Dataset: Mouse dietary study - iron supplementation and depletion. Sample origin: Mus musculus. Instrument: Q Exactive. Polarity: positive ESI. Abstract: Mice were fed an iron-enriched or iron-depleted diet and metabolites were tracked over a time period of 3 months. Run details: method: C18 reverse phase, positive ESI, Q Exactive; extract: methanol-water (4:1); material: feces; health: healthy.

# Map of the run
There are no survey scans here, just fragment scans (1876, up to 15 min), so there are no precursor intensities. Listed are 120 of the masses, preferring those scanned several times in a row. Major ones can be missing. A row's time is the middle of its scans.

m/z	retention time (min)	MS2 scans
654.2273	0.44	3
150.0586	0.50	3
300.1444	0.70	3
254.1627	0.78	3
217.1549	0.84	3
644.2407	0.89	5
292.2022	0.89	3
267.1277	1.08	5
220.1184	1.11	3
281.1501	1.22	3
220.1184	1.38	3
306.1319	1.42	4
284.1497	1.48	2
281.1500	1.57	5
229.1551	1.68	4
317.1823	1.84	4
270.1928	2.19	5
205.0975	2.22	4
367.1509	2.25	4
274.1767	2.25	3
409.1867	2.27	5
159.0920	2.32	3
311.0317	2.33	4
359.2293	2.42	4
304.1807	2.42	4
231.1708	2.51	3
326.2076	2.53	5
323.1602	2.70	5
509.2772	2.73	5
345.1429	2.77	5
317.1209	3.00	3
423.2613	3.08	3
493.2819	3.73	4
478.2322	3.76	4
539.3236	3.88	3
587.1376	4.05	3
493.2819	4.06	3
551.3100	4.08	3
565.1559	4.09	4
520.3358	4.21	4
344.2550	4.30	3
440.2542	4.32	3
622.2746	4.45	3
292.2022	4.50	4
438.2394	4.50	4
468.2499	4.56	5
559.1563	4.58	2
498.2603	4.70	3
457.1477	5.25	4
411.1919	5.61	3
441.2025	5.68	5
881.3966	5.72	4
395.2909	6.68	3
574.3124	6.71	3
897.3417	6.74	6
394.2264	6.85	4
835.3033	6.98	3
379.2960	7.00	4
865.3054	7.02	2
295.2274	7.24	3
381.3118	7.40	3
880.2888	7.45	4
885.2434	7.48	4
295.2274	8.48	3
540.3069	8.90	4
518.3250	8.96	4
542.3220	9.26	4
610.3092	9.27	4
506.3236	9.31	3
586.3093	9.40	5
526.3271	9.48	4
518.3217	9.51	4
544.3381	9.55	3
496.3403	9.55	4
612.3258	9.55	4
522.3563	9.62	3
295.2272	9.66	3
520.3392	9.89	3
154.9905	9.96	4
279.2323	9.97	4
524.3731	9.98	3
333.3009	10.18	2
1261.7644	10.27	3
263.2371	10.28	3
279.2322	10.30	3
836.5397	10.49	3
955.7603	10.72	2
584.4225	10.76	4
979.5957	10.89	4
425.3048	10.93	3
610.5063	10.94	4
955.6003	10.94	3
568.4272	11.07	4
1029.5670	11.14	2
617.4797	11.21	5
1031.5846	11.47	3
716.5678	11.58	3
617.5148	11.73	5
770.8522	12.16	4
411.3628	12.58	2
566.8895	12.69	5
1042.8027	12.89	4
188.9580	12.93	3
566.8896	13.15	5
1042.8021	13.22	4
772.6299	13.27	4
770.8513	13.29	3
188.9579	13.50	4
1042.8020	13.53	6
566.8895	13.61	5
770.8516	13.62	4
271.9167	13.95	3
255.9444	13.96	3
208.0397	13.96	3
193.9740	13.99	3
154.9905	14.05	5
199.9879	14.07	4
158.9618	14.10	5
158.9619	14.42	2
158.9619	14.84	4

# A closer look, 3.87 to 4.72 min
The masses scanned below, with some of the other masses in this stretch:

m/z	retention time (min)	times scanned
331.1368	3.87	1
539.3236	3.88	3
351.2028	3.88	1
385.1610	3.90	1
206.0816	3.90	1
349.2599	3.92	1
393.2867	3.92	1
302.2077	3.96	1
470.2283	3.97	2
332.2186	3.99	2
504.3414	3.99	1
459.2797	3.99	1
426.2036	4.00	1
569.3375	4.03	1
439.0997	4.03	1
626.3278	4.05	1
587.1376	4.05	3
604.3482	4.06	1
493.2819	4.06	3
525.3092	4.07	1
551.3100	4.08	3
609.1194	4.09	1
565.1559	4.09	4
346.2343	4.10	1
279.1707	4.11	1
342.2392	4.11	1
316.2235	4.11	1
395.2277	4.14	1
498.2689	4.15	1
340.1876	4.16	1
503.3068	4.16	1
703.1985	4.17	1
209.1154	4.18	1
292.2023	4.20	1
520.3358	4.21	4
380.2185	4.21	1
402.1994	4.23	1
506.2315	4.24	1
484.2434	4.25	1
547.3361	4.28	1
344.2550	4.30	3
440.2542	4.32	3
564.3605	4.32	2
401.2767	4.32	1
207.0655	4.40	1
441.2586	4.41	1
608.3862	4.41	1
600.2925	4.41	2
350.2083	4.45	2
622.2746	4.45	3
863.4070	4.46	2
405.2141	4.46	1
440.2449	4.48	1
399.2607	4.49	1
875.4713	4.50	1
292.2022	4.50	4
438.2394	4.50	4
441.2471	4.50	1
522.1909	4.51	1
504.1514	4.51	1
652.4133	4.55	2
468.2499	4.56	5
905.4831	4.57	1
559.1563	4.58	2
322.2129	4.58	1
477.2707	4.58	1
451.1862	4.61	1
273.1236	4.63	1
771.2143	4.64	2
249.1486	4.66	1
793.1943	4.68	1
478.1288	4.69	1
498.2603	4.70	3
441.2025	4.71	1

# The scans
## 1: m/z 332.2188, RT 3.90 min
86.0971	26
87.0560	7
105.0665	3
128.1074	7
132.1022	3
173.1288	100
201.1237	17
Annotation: Ion C15H30N3O5+, likely [M+H]+ of C15H29N3O5; structure open. Confidence 1.00. Likely class: Carboxylic acids and derivatives.
Annotated peaks: m/z 86.0971 C5H12N+; m/z 87.0560 C3H7N2O+; m/z 128.1074 C7H14NO+; m/z 173.1288 C8H17N2O2+; m/z 201.1237 C9H17N2O3+
Candidates for C15H29N3O5 [M+H]+, with the chance of each: Ser-Ile-Ile, CCC(C)C(NC(=O)C(NC(=O)C(N)CO)C(C)CC)C(=O)O (0.16); Ser-Ile-Leu, CCC(C)C(NC(=O)C(N)CO)C(=O)NC(CC(C)C)C(=O)O (0.10); Ser-Leu-Leu, CC(C)CC(NC(=O)C(CC(C)C)NC(=O)C(N)CO)C(=O)O (0.04); Ser-Leu-Ile, CCC(C)C(NC(=O)C(CC(C)C)NC(=O)C(N)CO)C(=O)O (0.04); other (0.66)

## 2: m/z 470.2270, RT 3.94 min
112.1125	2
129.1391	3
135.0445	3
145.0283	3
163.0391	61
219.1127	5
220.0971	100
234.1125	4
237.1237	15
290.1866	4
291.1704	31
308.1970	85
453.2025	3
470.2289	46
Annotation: Tentatively NCCCN(CCCCNC(=O)C=Cc1ccc(O)c(O)c1)C(=O)C=Cc1ccc(O)c(O)c1 or a related isomer (C25H31N3O6, [M+H]+). Confidence 0.52.
Annotated peaks: m/z 163.0391 C9H7O3+; m/z 219.1127 C12H15N2O2+; m/z 220.0971 C12H14NO3+; m/z 237.1237 C12H17N2O3+; m/z 290.1866 C16H24N3O2+; m/z 291.1704 C16H23N2O3+; m/z 308.1970 C16H26N3O3+; m/z 470.2289 C25H32N3O6+ (precursor)

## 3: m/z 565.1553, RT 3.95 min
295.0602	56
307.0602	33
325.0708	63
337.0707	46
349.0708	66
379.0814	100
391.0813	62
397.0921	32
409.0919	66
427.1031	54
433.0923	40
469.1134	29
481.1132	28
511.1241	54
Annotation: Composition C26H29O14+; not identified further. Confidence 1.00.
Annotated peaks: m/z 295.0602 C17H11O5+; m/z 307.0602 C18H11O5+; m/z 325.0708 C18H13O6+; m/z 337.0707 C19H13O6+; m/z 397.0921 C21H17O8+; m/z 427.1031 C22H19O9+; m/z 433.0923 C24H17O8+; m/z 469.1134 C24H21O10+; m/z 481.1132 C25H21O10+; m/z 511.1241 C26H23O11+

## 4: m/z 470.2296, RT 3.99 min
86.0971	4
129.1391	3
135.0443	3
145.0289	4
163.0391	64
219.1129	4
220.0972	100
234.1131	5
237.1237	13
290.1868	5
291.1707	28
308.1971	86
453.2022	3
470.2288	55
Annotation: Tentatively NCCCN(CCCCNC(=O)C=Cc1ccc(O)c(O)c1)C(=O)C=Cc1ccc(O)c(O)c1 or a related isomer (C25H31N3O6, [M+H]+). Confidence 0.52.
Annotated peaks: m/z 163.0391 C9H7O3+; m/z 219.1129 C12H15N2O2+; m/z 220.0972 C12H14NO3+; m/z 234.1131 C13H16NO3+; m/z 237.1237 C12H17N2O3+; m/z 290.1868 C16H24N3O2+; m/z 291.1707 C16H23N2O3+; m/z 308.1971 C16H26N3O3+; m/z 470.2288 C25H32N3O6+ (precursor)

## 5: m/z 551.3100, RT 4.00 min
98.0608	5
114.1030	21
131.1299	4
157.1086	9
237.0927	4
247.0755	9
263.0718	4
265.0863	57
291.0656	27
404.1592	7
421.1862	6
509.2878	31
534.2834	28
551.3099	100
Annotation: Tentatively Hordatine A, NC(N)=NCCCCNC(=O)C=Cc1ccc2c(c1)C(C(=O)NCCCCN=C(N)N)C(c1ccc(O)cc1)O2 (C28H38N8O4, [M+H]+). Confidence 0.64. Likely class: 2-arylbenzofuran flavonoids.
Annotated peaks: m/z 98.0608 C5H8NO+; m/z 114.1030 C5H12N3+; m/z 131.1299 C5H15N4+; m/z 157.1086 C6H13N4O+; m/z 237.0927 C16H13O2+; m/z 247.0755 C17H11O2+; m/z 263.0718 C17H11O3+; m/z 265.0863 C17H13O3+; m/z 291.0656 C18H11O4+; m/z 404.1592 C21H20N6O3+•; m/z 421.1862 C21H23N7O3+•; m/z 509.2878 C27H37N6O4+; m/z 534.2834 C28H36N7O4+; m/z 551.3099 C28H39N8O4+ (precursor)
Candidates for C28H38N8O4 [M+H]+, with the chance of each: Hordatine A, NC(N)=NCCCCNC(=O)C=Cc1ccc2c(c1)C(C(=O)NCCCCN=C(N)N)C(c1ccc(O)cc1)O2 (0.64); NNC=NCCCCNC(=O)C=Cc1ccc2c(c1)C(C(=O)NCCCCN=CNN)C(c1ccc(O)cc1)O2 (0.04); other (0.32)

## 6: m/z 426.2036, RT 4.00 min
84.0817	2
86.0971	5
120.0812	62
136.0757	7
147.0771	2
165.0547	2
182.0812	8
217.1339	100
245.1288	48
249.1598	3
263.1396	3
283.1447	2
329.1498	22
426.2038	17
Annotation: [M+H]+ of C23H27N3O5; probably Pro-Phe-Tyr, O=C(O)C(Cc1ccc(O)cc1)NC(=O)C(Cc1ccccc1)NC(=O)C1CCCN1 or a near isomer. Confidence 0.71. Likely class: Polypeptides.
Annotated peaks: m/z 86.0971 C5H12N+; m/z 120.0812 C8H10N+; m/z 136.0757 C8H10NO+; m/z 182.0812 C9H12NO3+; m/z 217.1339 C13H17N2O+; m/z 245.1288 C14H17N2O2+; m/z 329.1498 C18H21N2O4+; m/z 426.2038 C23H28N3O5+ (precursor)

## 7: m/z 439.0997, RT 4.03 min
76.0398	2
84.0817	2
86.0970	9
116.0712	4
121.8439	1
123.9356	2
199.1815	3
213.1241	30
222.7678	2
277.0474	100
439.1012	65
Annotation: Ion C21H20NaO9+, likely [M+Na]+ of C21H20O9; structure open. Confidence 0.82.
Annotated peaks: m/z 277.0474 C15H10NaO4+; m/z 439.1012 C21H20NaO9+ (precursor)
Candidates for C21H20O9 [M+Na]+, with the chance of each: Cc1cc(O)c2c(c1)C(=O)c1cccc(OC3OC(CO)C(O)C(O)C3O)c1C2=O (0.17); Chrysophanein, Cc1cc(OC2OC(CO)C(O)C(O)C2O)c2c(c1)C(=O)c1cccc(O)c1C2=O (0.09); Toringin, O=c1cc(-c2ccccc2)oc2cc(O)cc(OC3OC(CO)C(O)C(O)C3O)c12 (0.04); other (0.70)

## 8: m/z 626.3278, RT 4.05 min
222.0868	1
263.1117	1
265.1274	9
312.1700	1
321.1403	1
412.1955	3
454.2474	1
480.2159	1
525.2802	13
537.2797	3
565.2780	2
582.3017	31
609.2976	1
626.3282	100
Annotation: Tentative composition C29H45N7NaO7+. Confidence 0.75.
Annotated peaks: m/z 312.1700 C16H23N3NaO2+; m/z 525.2802 C25H38N6NaO5+; m/z 537.2797 C26H38N6NaO5+; m/z 582.3017 C27H41N7NaO6+; m/z 626.3282 C29H45N7NaO7+ (precursor)

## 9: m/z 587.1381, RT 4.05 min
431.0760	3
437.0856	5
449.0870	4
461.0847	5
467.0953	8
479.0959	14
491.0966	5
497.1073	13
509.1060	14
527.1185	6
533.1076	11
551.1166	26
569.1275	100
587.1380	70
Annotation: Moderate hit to Schaftoside, O=c1cc(-c2ccc(O)cc2)oc2c(C3OCC(O)C(O)C3O)c(O)c(C3OC(CO)C(O)C(O)C3O)c(O)c12; C26H28O14 as [M+Na]+. The formula is firmer than the structure. The isomer Isoschaftoside (O=c1cc(-c2ccc(O)cc2)oc2c(C3OC(CO)C(O)C(O)C3O)c(O)c(C3OCC(O)C(O)C3O)c(O)c12) fits about as well.
Annotated peaks: m/z 431.0760 C24H15O8+; m/z 437.0856 C21H18NaO9+; m/z 467.0953 C22H20NaO10+; m/z 479.0959 C23H20NaO10+; m/z 509.1060 C24H22NaO11+; m/z 527.1185 C24H24NaO12+; m/z 569.1275 C26H26NaO13+; m/z 587.1380 C26H28NaO14+ (precursor)

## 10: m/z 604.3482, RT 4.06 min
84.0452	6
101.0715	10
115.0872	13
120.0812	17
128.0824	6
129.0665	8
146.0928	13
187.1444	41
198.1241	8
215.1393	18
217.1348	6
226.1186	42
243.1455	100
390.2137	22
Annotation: Tentative composition C29H46N7O7+. This ion alone may not settle the call. Confidence 0.69.
Annotated peaks: m/z 84.0452 C4H6NO+; m/z 101.0715 C4H9N2O+; m/z 115.0872 C5H11N2O+; m/z 120.0812 C8H10N+; m/z 128.0824 C5H10N3O+; m/z 129.0665 C5H9N2O2+; m/z 146.0928 C5H12N3O2+; m/z 187.1444 C9H19N2O2+; m/z 198.1241 C9H16N3O2+; m/z 215.1393 C10H19N2O3+; m/z 217.1348 C13H17N2O+; m/z 226.1186 C10H16N3O3+; m/z 243.1455 C10H19N4O3+; m/z 390.2137 C19H28N5O4+

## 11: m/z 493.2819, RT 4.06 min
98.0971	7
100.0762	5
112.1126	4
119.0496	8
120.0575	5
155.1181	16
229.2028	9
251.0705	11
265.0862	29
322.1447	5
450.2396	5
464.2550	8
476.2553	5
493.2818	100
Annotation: Tentatively O=C1C2c3cc(ccc3OC2c2ccc(O)cc2)C2CC(O)=NCCCN1CCCCNCCCN2 or a related isomer (C28H36N4O4, [M+H]+). Confidence 0.52. Likely class: 2-arylbenzofuran flavonoids.
Annotated peaks: m/z 98.0971 C6H12N+; m/z 100.0762 C5H10NO+; m/z 112.1126 C7H14N+; m/z 119.0496 C8H7O+; m/z 120.0575 C8H8O+•; m/z 155.1181 C8H15N2O+; m/z 229.2028 C11H25N4O+; m/z 251.0705 C16H11O3+; m/z 265.0862 C17H13O3+; m/z 322.1447 C20H20NO3+; m/z 450.2396 C26H32N3O4+; m/z 464.2550 C27H34N3O4+; m/z 476.2553 C28H34N3O4+; m/z 493.2818 C28H37N4O4+ (precursor)
Candidates for C28H36N4O4 [M+H]+, with the chance of each: O=C1C2c3cc(ccc3OC2c2ccc(O)cc2)C2CC(O)=NCCCN1CCCCNCCCN2 (0.35); O=C1CC2NCCCNCCCCN(CCCN1)C(=O)C=Cc1ccc(O)c(c1)Oc1ccc2cc1 (0.12); O=C1CC2NCCCNCCCCN(CCCN1)C(=O)C1c3c(cccc32)OC1c1ccc(O)cc1 (0.11); O=C1CC2NCCCCNCCCN(CCCN1)C(=O)C1c3cc2ccc3OC1c1ccc(O)cc1 (0.06); other (0.36)

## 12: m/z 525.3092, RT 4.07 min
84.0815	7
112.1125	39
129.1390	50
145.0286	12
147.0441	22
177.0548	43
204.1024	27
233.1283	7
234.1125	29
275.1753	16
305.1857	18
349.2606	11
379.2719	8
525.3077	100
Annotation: Tentatively COc1cc(C=CC(=O)N(CCCNCCCCNCCCN)C(=O)C=Cc2ccc(O)cc2)ccc1O or a related isomer (C29H40N4O5, [M+H]+). Confidence 0.51.
Annotated peaks: m/z 84.0815 C5H10N+; m/z 112.1125 C7H14N+; m/z 129.1390 C7H17N2+; m/z 145.0286 C9H5O2+; m/z 147.0441 C9H7O2+; m/z 177.0548 C10H9O3+; m/z 204.1024 C12H14NO2+; m/z 233.1283 C13H17N2O2+; m/z 234.1125 C13H16NO3+; m/z 275.1753 C16H23N2O2+; m/z 305.1857 C17H25N2O3+; m/z 349.2606 C19H33N4O2+; m/z 379.2719 C20H35N4O3+; m/z 525.3077 C29H41N4O5+ (precursor)
Candidates for C29H40N4O5 [M+H]+, with the chance of each: COc1cc(C=CC(=O)N(CCCNCCCCNCCCN)C(=O)C=Cc2ccc(O)cc2)ccc1O (0.35); other (0.65)

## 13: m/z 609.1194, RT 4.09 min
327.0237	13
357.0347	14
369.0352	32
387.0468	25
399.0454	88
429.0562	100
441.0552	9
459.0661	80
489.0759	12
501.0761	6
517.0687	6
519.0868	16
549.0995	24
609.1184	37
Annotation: Elutes with scan 9, and the two masses fit one molecule, C26H28O14, as [M+Na]+ there and [M+2Na-H]+ here. Going by this scan only: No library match. No confident formula. Neutral losses: C2H4O2 to 549.0995, C6H12O6 to 429.0562.

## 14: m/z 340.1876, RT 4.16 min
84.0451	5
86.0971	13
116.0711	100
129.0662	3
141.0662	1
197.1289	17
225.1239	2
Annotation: Tentatively CCC(C)C(NC(=O)C1CCC(=O)N1)C(=O)N1CCCC1C(=O)O or a related isomer (C16H25N3O5, [M+H]+). Confidence 0.60.
Annotated peaks: m/z 84.0451 C4H6NO+; m/z 86.0971 C5H12N+; m/z 116.0711 C5H10NO2+; m/z 197.1289 C10H17N2O2+

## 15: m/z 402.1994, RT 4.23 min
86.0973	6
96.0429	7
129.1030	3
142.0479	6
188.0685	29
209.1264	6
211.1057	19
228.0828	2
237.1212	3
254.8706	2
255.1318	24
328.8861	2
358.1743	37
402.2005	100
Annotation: Tentatively Ile-Thr-Phe, CCC(C)C(N)C(=O)NC(C(=O)NC(Cc1ccccc1)C(=O)O)C(C)O or a related isomer (C19H29N3O5, [M+Na]+). Confidence 0.51.
Annotated peaks: m/z 86.0973 C5H12N+; m/z 96.0429 C3H7NNaO+; m/z 129.1030 C6H13N2O+; m/z 142.0479 C4H9NNaO3+; m/z 188.0685 C9H11NNaO2+; m/z 209.1264 C9H18N2NaO2+; m/z 211.1057 C8H16N2NaO3+; m/z 237.1212 C10H18N2NaO3+; m/z 255.1318 C10H20N2NaO4+; m/z 358.1743 C17H25N3NaO4+; m/z 402.2005 C19H29N3NaO5+ (precursor)

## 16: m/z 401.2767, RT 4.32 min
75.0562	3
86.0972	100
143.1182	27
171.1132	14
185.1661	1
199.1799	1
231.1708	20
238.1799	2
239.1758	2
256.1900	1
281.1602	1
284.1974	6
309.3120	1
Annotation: Tentative composition C19H37N4O5+. The call may need more than this one scan. Confidence 0.65.
Annotated peaks: m/z 86.0972 C5H12N+; m/z 143.1182 C7H15N2O+; m/z 171.1132 C8H15N2O2+; m/z 231.1708 C11H23N2O3+; m/z 284.1974 C14H26N3O3+

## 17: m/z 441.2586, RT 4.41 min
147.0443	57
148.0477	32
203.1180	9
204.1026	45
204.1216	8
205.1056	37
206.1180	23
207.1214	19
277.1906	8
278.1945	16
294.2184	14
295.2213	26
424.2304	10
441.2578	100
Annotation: Ion C25H34N3O4+, likely [M+H]+ of C25H33N3O4; structure open. The selected precursor is its M+1 isotope peak. Confidence 0.82.

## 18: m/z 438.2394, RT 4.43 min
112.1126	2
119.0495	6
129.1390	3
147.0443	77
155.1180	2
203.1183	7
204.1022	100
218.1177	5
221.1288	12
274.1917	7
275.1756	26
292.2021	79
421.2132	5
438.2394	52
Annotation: Level 3: C25H31N3O4 | [M+H]+ | Dicoumaroyl Spermidine or isomer | C(=CC(=O)NCCCNCCCCNC(=O)C=Cc1ccc(O)cc1)c1ccc(O)cc1. Compound class: Benzene and substituted derivatives.
Annotated peaks: m/z 119.0495 C8H7O+; m/z 129.1390 C7H17N2+; m/z 147.0443 C9H7O2+; m/z 203.1183 C12H15N2O+; m/z 204.1022 C12H14NO2+; m/z 221.1288 C12H17N2O2+; m/z 274.1917 C16H24N3O+; m/z 275.1756 C16H23N2O2+; m/z 292.2021 C16H26N3O2+; m/z 421.2132 C25H29N2O4+; m/z 438.2394 C25H32N3O4+ (precursor)

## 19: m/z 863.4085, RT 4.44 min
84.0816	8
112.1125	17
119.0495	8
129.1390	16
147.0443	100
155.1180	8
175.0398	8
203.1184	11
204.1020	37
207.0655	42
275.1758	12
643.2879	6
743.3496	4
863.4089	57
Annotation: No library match. No confident formula. Low-mass fragments fit 129.1390 C7H17N2+, 112.1125 C7H14N+, 84.0816 C5H10N+.

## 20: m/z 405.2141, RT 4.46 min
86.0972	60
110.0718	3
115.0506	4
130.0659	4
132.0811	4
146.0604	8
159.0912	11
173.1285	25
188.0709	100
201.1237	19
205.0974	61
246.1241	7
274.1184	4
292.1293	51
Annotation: Tentatively CCC(C)C(N)C(=O)NC(CO)C(=O)NC(Cc1c[nH]c2ccccc12)C(=O)O or a related isomer (C20H28N4O5, [M+H]+). Confidence 0.53. Likely class: Polypeptides.
Annotated peaks: m/z 86.0972 C5H12N+; m/z 132.0811 C9H10N+; m/z 146.0604 C9H8NO+; m/z 159.0912 C10H11N2+; m/z 173.1285 C8H17N2O2+; m/z 188.0709 C11H10NO2+; m/z 201.1237 C9H17N2O3+; m/z 205.0974 C11H13N2O2+; m/z 246.1241 C13H16N3O2+; m/z 292.1293 C14H18N3O4+
Candidates for C20H28N4O5 [M+H]+, with the chance of each: CCC(C)C(N)C(=O)NC(CO)C(=O)NC(Cc1c[nH]c2ccccc12)C(=O)O (0.06); CC(C)CC(N)C(=O)NC(CO)C(=O)NC(Cc1c[nH]c2ccccc12)C(=O)O (0.05); other (0.89)

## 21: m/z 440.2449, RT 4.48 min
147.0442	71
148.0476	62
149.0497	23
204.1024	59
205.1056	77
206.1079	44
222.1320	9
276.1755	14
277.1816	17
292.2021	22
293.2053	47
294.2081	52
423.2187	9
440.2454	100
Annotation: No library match. No confident formula. Neutral losses: NH3 to 423.2187.

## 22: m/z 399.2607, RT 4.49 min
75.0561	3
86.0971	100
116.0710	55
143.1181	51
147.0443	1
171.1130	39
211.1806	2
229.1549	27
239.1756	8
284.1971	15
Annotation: Tentatively Ile-Gly-Leu-Pro, CCC(C)C(N)C(=O)NCC(=O)NC(CC(C)C)C(=O)N1CCCC1C(=O)O or a related isomer (C19H34N4O5, [M+H]+). Confidence 0.52.
Annotated peaks: m/z 86.0971 C5H12N+; m/z 116.0710 C5H10NO2+; m/z 143.1181 C7H15N2O+; m/z 171.1130 C8H15N2O2+; m/z 229.1549 C11H21N2O3+; m/z 239.1756 C13H23N2O2+; m/z 284.1971 C14H26N3O3+

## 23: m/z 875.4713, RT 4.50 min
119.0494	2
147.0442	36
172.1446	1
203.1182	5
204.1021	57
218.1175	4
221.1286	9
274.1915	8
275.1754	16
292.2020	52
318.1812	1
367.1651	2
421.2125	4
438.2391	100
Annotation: Appears at about the same time as scan 18, and the two masses fit one molecule, C25H31N3O4, as [M+H]+ there and [2M+H]+ here. The ion is then C50H63N6O8+.
Annotated peaks: m/z 147.0442 C9H7O2+; m/z 203.1182 C12H15N2O+; m/z 204.1021 C12H14NO2+; m/z 218.1175 C13H16NO2+; m/z 221.1286 C12H17N2O2+; m/z 274.1915 C16H24N3O+; m/z 275.1754 C16H23N2O2+; m/z 292.2020 C16H26N3O2+; m/z 438.2391 C25H32N3O4+

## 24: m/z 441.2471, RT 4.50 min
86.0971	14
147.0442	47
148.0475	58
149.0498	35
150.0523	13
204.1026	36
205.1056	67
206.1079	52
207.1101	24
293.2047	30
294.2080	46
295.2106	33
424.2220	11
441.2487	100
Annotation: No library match. No confident formula. Neutral losses: NH3 to 424.2220. Low-mass fragments fit 86.0971 C5H12N+. Often a marker: 86.0971 (leucine or isoleucine immonium); isomers are possible.

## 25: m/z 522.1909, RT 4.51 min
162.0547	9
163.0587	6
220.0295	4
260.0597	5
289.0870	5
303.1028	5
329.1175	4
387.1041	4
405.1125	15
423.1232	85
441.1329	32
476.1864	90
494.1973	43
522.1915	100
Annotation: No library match. No confident formula. Neutral losses: CO to 494.1973, CH2O2 to 476.1864.

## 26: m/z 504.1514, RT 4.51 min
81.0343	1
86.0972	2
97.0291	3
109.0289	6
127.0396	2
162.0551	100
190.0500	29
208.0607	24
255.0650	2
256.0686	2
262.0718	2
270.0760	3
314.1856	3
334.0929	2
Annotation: Ion C24H26NO11+, likely [M+H]+ of C24H25NO11; structure open. Confidence 0.74.
Annotated peaks: m/z 109.0289 C6H5O2+; m/z 162.0551 C9H8NO2+; m/z 190.0500 C10H8NO3+; m/z 208.0607 C10H10NO4+

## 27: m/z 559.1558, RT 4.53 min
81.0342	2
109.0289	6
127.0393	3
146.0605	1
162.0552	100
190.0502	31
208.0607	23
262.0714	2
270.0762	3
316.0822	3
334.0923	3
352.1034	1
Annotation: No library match. Candidate ion formulas, none certain: C26H27N2O12+ 0.31. Low-mass fragments fit 109.0289 C6H5O2+.

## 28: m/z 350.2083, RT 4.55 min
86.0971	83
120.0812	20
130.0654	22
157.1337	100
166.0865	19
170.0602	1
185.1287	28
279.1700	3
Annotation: [M+H]+ of C18H27N3O4; probably Ile-Ala-Phe, CCC(C)C(N)C(=O)NC(C)C(=O)NC(Cc1ccccc1)C(=O)O or a near isomer. Confidence 0.72. Likely class: Polypeptides.
Annotated peaks: m/z 86.0971 C5H12N+; m/z 120.0812 C8H10N+; m/z 130.0654 C9H8N+; m/z 157.1337 C8H17N2O+; m/z 166.0865 C9H12NO2+; m/z 185.1287 C9H17N2O2+

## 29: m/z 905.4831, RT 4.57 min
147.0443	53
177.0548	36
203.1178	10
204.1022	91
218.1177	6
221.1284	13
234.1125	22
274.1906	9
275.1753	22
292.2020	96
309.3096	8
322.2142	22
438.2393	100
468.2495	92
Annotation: Tentative composition C42H70N6NaO14+. This ion alone may not settle the call. Confidence 0.64.
Annotated peaks: m/z 147.0443 C9H7O2+; m/z 177.0548 C10H9O3+; m/z 203.1178 C12H15N2O+; m/z 204.1022 C12H14NO2+; m/z 218.1177 C13H16NO2+; m/z 221.1284 C12H17N2O2+; m/z 234.1125 C13H16NO3+; m/z 274.1906 C14H25N3NaO+

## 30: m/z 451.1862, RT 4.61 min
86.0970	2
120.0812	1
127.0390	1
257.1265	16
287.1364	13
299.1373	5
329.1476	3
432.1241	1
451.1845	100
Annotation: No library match. No confident formula. Low-mass fragments fit 120.0812 C8H10N+, 86.0970 C5H12N+. Often a marker: 86.0970 (leucine or isoleucine immonium); isomers are possible.

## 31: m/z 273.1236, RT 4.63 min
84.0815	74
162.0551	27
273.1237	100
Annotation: Tentative composition C15H17N2O3+. Confidence 0.64.
Annotated peaks: m/z 84.0815 C5H10N+; m/z 162.0551 C9H8NO2+; m/z 273.1237 C15H17N2O3+ (precursor)

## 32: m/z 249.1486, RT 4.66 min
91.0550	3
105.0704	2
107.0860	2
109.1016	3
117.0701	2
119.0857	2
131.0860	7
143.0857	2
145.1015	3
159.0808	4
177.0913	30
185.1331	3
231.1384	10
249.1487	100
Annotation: Composition C15H21O3+; not identified further. Confidence 1.00.
Annotated peaks: m/z 91.0550 C7H7+; m/z 105.0704 C8H9+; m/z 107.0860 C8H11+; m/z 109.1016 C8H13+; m/z 117.0701 C9H9+; m/z 119.0857 C9H11+; m/z 131.0860 C10H11+; m/z 143.0857 C11H11+; m/z 145.1015 C11H13+; m/z 159.0808 C11H11O+; m/z 177.0913 C11H13O2+; m/z 185.1331 C14H17+; m/z 231.1384 C15H19O2+; m/z 249.1487 C15H21O3+ (precursor)

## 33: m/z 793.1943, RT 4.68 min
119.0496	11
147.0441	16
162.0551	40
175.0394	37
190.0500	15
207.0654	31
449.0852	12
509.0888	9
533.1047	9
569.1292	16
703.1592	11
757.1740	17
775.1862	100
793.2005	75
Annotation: Tentatively COc1cc(C=CC(=O)OC2C(c3c(O)c(C4OCC(O)C(O)C4O)c(O)c4c(=O)cc(-c5ccc(O)cc5)oc34)OC(CO)C(O)C2O)cc(OC)c1O or a related isomer (C37H38O18, [M+Na]+). Confidence 0.52. Likely class: Flavonoids.
Annotated peaks: m/z 119.0496 C8H7O+; m/z 147.0441 C9H7O2+; m/z 175.0394 C10H7O3+; m/z 207.0654 C11H11O4+; m/z 449.0852 C22H18NaO9+; m/z 775.1862 C37H36NaO17+; m/z 793.2005 C37H38NaO18+ (precursor)

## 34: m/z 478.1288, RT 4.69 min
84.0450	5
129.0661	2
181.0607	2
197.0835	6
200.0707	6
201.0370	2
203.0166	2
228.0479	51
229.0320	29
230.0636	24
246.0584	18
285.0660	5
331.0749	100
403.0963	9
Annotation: Tentatively CC1=C(SCC(NC(=O)CCC(N)C(=O)O)C(=O)NCC(=O)O)C(=O)c2ccccc2C1=O or a related isomer (C21H23N3O8S, [M+H]+). Confidence 0.52. Likely class: Carboxylic acids and derivatives.
Annotated peaks: m/z 84.0450 C4H6NO+; m/z 229.0320 C13H9O2S+; m/z 246.0584 C13H12NO2S+; m/z 331.0749 C16H15N2O4S+; m/z 403.0963 C19H19N2O6S+
Candidates for C21H23N3O8S [M+H]+, with the chance of each: CC1=C(SCC(NC(=O)CCC(N)C(=O)O)C(=O)NCC(=O)O)C(=O)c2ccccc2C1=O (0.41); CC1=C(SCC(NC(=O)C(N)CCC(=O)O)C(=O)NCC(=O)O)C(=O)c2ccccc2C1=O (0.14); NC(CCC(=O)NC(CSCC1=CC(=O)c2ccccc2C1=O)C(=O)NCC(=O)O)C(=O)O (in silico) (0.03); other (0.42)

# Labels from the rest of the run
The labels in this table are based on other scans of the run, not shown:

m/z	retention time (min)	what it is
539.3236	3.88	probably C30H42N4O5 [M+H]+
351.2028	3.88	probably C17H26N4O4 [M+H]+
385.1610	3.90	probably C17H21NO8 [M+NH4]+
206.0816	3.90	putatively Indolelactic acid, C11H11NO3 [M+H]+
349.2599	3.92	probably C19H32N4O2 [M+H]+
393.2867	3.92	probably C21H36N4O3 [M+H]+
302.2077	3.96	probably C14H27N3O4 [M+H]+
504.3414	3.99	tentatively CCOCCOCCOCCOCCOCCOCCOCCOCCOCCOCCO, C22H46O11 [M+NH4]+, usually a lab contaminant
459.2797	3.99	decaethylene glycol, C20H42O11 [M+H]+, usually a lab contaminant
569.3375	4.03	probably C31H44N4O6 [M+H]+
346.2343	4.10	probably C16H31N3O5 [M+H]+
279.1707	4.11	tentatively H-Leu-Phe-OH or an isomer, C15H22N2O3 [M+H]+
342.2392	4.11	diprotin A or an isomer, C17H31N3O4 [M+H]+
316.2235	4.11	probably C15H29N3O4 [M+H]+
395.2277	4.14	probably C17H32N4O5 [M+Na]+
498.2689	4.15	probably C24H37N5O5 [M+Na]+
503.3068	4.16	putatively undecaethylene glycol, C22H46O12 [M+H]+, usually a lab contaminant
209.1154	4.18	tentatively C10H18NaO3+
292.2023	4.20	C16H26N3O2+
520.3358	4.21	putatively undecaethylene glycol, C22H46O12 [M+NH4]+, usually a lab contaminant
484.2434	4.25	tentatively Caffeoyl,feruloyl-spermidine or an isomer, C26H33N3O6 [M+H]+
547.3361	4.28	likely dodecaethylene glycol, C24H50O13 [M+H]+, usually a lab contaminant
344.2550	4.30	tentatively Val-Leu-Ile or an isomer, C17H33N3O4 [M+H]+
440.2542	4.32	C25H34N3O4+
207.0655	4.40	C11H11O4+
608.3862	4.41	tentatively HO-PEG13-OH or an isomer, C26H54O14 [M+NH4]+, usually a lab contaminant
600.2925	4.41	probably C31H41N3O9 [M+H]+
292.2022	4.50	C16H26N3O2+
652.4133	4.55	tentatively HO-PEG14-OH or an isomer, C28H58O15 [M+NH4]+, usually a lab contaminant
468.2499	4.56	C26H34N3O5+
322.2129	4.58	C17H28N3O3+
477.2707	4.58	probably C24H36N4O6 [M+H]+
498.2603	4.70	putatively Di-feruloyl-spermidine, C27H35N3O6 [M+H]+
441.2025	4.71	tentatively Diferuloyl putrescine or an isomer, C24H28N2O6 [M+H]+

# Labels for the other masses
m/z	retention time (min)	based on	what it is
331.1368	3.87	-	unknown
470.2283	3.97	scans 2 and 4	tentatively NCCCN(CCCCNC(=O)C=Cc1ccc(O)c(O)c1)C(=O)C=Cc1ccc(O)c(O)c1 or an isomer, C25H31N3O6 [M+H]+
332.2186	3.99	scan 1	probably C15H29N3O5 [M+H]+
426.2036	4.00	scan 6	likely Pro-Phe-Tyr or an isomer, C23H27N3O5 [M+H]+
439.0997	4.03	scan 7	probably C21H20O9 [M+Na]+
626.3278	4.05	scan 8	tentatively C29H45N7NaO7+
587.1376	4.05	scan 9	tentatively Schaftoside or an isomer, C26H28O14 [M+Na]+
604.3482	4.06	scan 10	tentatively C29H46N7O7+
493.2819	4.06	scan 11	tentatively O=C1C2c3cc(ccc3OC2c2ccc(O)cc2)C2CC(O)=NCCCN1CCCCNCCCN2 or an isomer, C28H36N4O4 [M+H]+
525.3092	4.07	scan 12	tentatively COc1cc(C=CC(=O)N(CCCNCCCCNCCCN)C(=O)C=Cc2ccc(O)cc2)ccc1O or an isomer, C29H40N4O5 [M+H]+
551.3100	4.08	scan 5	tentatively Hordatine A, C28H38N8O4 [M+H]+
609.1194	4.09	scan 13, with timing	probably [M+2Na-H]+ of the molecule that gives 587.1376 (tentatively Schaftoside or an isomer)
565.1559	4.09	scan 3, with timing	probably [M+H]+ of the molecule that gives 587.1376 (tentatively Schaftoside or an isomer)
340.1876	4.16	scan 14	tentatively CCC(C)C(NC(=O)C1CCC(=O)N1)C(=O)N1CCCC1C(=O)O or an isomer, C16H25N3O5 [M+H]+
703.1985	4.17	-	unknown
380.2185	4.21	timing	probably [M+H]+ of the molecule that gives 402.1994 (tentatively Ile-Thr-Phe or an isomer)
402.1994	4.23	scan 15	tentatively Ile-Thr-Phe or an isomer, C19H29N3O5 [M+Na]+
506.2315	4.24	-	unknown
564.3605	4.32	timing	probably [M+NH4]+ of the molecule that gives 547.3361 (likely dodecaethylene glycol), usually a lab contaminant
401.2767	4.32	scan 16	tentatively C19H37N4O5+
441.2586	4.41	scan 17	perhaps an isotope peak of C25H34N3O4+
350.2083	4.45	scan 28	likely Ile-Ala-Phe or an isomer, C18H27N3O4 [M+H]+
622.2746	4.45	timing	probably [M+Na]+ of the molecule that gives 600.2925 (C31H41N3O9)
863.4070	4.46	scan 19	unknown
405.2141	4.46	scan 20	tentatively CCC(C)C(N)C(=O)NC(CO)C(=O)NC(Cc1c[nH]c2ccccc12)C(=O)O or an isomer, C20H28N4O5 [M+H]+
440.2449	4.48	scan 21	unknown
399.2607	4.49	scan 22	tentatively Ile-Gly-Leu-Pro or an isomer, C19H34N4O5 [M+H]+
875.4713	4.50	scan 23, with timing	probably [2M+H]+ of the molecule that gives 438.2394 (tentatively Dicoumaroyl Spermidine or an isomer)
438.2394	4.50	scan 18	tentatively Dicoumaroyl Spermidine or an isomer, C25H31N3O4 [M+H]+
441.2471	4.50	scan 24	unknown
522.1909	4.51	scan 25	unknown
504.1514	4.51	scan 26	probably C24H25NO11 [M+H]+
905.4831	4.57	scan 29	tentatively C42H70N6NaO14+
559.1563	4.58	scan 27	unknown
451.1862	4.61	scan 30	unknown
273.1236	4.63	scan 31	tentatively C15H17N2O3+
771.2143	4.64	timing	probably [M+H]+ of the molecule that gives 793.1943 (C37H38O18)
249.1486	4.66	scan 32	C15H21O3+
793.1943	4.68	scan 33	tentatively COc1cc(C=CC(=O)OC2C(c3c(O)c(C4OCC(O)C(O)C4O)c(O)c4c(=O)cc(-c5ccc(O)cc5)oc34)OC(CO)C(O)C2O)cc(OC)c1O or an isomer, C37H38O18 [M+Na]+
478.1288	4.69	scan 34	tentatively CC1=C(SCC(NC(=O)CCC(N)C(=O)O)C(=O)NCC(=O)O)C(=O)c2ccccc2C1=O or an isomer, C21H23N3O8S [M+H]+

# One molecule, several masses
- At 4.05 min, 3 masses probably come from one molecule, tentatively Schaftoside or an isomer (C26H28O14): 587.1376 [M+Na]+, 565.1559 [M+H]+ and 609.1194 [M+2Na-H]+.
- At 4.23 min, 2 masses probably come from one molecule, tentatively Ile-Thr-Phe or an isomer (C19H29N3O5): 402.1994 [M+Na]+ and 380.2185 [M+H]+.
- At 4.28 min, 2 masses probably come from one molecule, likely dodecaethylene glycol (C24H50O13), usually a lab contaminant: 547.3361 [M+H]+ and 564.3605 [M+NH4]+.
- At 4.41 min, 2 masses probably come from one molecule, C31H41N3O9: 600.2925 [M+H]+ and 622.2746 [M+Na]+.
- At 4.50 min, 2 masses probably come from one molecule, tentatively Dicoumaroyl Spermidine or an isomer (C25H31N3O4): 438.2394 [M+H]+ and 875.4713 [2M+H]+.
- At 4.68 min, 2 masses probably come from one molecule, tentatively COc1cc(C=CC(=O)OC2C(c3c(O)c(C4OCC(O)C(O)C4O)c(O)c4c(=O)cc(-c5ccc(O)cc5)oc34)OC(CO)C(O)C2O)cc(OC)c1O or an isomer (C37H38O18): 793.1943 [M+Na]+ and 771.2143 [M+H]+.